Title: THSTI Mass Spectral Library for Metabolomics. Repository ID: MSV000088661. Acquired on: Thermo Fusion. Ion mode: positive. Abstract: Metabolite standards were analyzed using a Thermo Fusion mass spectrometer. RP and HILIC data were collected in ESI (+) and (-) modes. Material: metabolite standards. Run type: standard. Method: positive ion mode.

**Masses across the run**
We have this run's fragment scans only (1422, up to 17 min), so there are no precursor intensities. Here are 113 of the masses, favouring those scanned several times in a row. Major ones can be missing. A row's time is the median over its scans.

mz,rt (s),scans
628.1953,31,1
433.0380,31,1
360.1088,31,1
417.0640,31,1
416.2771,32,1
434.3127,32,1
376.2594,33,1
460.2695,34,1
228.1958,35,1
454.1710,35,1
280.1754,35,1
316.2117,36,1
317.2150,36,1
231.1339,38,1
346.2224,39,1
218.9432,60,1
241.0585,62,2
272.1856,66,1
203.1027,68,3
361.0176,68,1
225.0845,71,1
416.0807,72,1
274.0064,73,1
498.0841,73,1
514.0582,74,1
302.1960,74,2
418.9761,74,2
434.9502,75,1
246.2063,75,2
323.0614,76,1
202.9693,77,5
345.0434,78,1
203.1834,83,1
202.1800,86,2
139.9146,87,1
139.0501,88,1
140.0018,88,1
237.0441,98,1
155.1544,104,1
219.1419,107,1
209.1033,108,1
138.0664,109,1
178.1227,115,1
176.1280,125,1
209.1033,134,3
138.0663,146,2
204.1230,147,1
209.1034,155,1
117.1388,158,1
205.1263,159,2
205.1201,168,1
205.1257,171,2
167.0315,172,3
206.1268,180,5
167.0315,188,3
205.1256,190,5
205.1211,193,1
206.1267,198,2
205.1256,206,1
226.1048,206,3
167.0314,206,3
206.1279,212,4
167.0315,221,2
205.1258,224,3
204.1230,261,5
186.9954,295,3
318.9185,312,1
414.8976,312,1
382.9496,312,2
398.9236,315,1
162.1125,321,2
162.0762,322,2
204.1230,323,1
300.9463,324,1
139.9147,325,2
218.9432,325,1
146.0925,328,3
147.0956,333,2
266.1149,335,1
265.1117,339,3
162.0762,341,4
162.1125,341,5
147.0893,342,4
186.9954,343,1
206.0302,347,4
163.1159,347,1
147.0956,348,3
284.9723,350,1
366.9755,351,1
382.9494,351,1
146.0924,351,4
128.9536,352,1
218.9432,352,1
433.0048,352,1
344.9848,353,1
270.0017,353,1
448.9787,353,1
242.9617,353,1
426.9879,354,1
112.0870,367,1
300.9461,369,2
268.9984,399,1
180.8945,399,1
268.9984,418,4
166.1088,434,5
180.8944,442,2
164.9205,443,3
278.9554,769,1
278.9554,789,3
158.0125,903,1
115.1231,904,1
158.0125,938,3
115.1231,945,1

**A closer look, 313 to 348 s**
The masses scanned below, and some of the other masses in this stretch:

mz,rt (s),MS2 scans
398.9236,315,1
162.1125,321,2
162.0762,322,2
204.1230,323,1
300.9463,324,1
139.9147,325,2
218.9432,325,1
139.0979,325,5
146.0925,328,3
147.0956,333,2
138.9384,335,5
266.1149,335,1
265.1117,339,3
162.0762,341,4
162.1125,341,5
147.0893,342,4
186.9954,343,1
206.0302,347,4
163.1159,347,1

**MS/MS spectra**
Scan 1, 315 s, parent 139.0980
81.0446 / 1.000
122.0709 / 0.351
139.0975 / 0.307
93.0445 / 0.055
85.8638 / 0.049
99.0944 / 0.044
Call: Ion formula C6H11N4+; adduct and structure open. (p = 1.00)

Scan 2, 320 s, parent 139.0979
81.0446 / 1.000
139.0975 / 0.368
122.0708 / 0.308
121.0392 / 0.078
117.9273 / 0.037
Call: Ion formula C6H11N4+; adduct and structure open. (p = 1.00)

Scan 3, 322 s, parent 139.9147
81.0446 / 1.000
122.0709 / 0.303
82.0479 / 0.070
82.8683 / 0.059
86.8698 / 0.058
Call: Not annotated.

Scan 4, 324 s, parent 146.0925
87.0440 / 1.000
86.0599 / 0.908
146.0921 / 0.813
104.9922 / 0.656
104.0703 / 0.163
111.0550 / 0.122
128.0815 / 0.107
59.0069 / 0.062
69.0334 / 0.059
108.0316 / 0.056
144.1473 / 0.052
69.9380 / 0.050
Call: Likely formula C5H11N3O2 ([M+H]+, ion C5H12N3O2+). (p = 1.00).
Possible structures for C5H11N3O2 [M+H]+ (probability):
4-guanidinobutanoic acid, NC(N)=NCCCC(=O)O: 13%
4-(hydrazinylmethylideneamino)butanoic acid, NN=CNCCCC(=O)O: 13%
something else: 74%

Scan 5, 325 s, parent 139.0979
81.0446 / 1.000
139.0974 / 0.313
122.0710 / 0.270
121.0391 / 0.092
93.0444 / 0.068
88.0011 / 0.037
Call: Ion formula C6H11N4+; adduct and structure open. (p = 1.00)

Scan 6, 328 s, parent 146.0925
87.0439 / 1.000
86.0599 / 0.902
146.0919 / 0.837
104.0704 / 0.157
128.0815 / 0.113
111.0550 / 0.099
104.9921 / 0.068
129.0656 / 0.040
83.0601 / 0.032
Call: Neutral formula C5H11N3O2 ([M+H]+); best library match 4-guanidinobutanoic acid, SMILES N=C(N)NCCCC(=O)O.

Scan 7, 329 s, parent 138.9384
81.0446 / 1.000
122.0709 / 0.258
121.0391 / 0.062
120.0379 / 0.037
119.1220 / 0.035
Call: Not annotated.

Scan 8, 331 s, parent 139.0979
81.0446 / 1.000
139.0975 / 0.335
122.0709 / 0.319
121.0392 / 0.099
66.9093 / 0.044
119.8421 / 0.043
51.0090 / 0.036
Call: Ion formula C6H11N4+; adduct and structure open. (p = 1.00) Class: Diazines.

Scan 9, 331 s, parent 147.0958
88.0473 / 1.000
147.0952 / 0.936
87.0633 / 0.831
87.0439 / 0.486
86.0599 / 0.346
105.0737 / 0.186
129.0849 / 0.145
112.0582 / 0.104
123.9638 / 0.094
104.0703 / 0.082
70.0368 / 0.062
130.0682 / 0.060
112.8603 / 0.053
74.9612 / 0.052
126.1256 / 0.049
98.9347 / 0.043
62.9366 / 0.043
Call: Ion formula C5H12N3O2+; adduct and structure open. The selected precursor is its M+1 isotope peak.

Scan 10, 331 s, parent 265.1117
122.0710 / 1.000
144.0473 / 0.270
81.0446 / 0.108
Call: Ion formula C12H17N4OS+; adduct and structure open. (p = 1.00) Class: Diazines.

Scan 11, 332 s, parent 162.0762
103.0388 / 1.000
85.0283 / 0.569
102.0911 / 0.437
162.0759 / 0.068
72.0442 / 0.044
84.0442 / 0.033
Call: Ion formula C6H12NO4+; adduct and structure open. (p = 0.99)

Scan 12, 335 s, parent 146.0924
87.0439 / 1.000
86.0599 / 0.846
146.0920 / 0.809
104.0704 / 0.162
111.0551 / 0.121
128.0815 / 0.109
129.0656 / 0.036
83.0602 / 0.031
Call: [M+H]+, C5H11N3O2, N=C(N)NCCCC(=O)O, 4-guanidinobutanoic acid [level 2]

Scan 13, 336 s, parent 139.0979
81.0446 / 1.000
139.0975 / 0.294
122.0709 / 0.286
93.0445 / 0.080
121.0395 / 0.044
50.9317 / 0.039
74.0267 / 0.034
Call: Ion formula C6H11N4+; adduct and structure open. (p = 1.00) Class: Diazines.

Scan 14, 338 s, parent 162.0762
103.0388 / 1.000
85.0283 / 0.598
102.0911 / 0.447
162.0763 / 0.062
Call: Ion formula C6H12NO4+; adduct and structure open. (p = 0.99)

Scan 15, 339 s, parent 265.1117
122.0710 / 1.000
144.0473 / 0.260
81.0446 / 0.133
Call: Ion formula C12H17N4OS+; adduct and structure open. (p = 1.00)

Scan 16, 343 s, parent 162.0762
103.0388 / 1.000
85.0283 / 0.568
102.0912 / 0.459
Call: Ion formula C6H12NO4+; adduct and structure open. (p = 0.99)

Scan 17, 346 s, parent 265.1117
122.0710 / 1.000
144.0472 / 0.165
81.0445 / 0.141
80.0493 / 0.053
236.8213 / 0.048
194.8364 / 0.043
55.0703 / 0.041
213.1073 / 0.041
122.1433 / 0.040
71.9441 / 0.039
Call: Ion formula C12H17N4OS+; adduct and structure open. (p = 1.00) Class: Diazines.

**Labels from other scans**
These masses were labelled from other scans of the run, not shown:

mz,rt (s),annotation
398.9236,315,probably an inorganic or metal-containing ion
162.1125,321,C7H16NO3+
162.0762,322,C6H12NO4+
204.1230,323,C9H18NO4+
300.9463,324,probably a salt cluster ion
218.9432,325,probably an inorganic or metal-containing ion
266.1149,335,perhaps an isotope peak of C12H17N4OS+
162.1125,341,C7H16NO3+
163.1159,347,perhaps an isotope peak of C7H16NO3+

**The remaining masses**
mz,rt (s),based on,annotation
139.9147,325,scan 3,unlabelled
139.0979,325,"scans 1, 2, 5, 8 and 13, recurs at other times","C6H11N4+ (perhaps background, or a peak's tail)"
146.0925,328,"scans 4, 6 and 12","putatively 4-guanidinobutanoic acid, C5H11N3O2 [M+H]+"
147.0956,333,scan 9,perhaps an isotope peak of C5H12N3O2+
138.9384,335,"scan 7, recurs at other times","unlabelled (perhaps background, or a peak's tail)"
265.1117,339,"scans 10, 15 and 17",C12H17N4OS+
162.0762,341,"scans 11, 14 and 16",C6H12NO4+
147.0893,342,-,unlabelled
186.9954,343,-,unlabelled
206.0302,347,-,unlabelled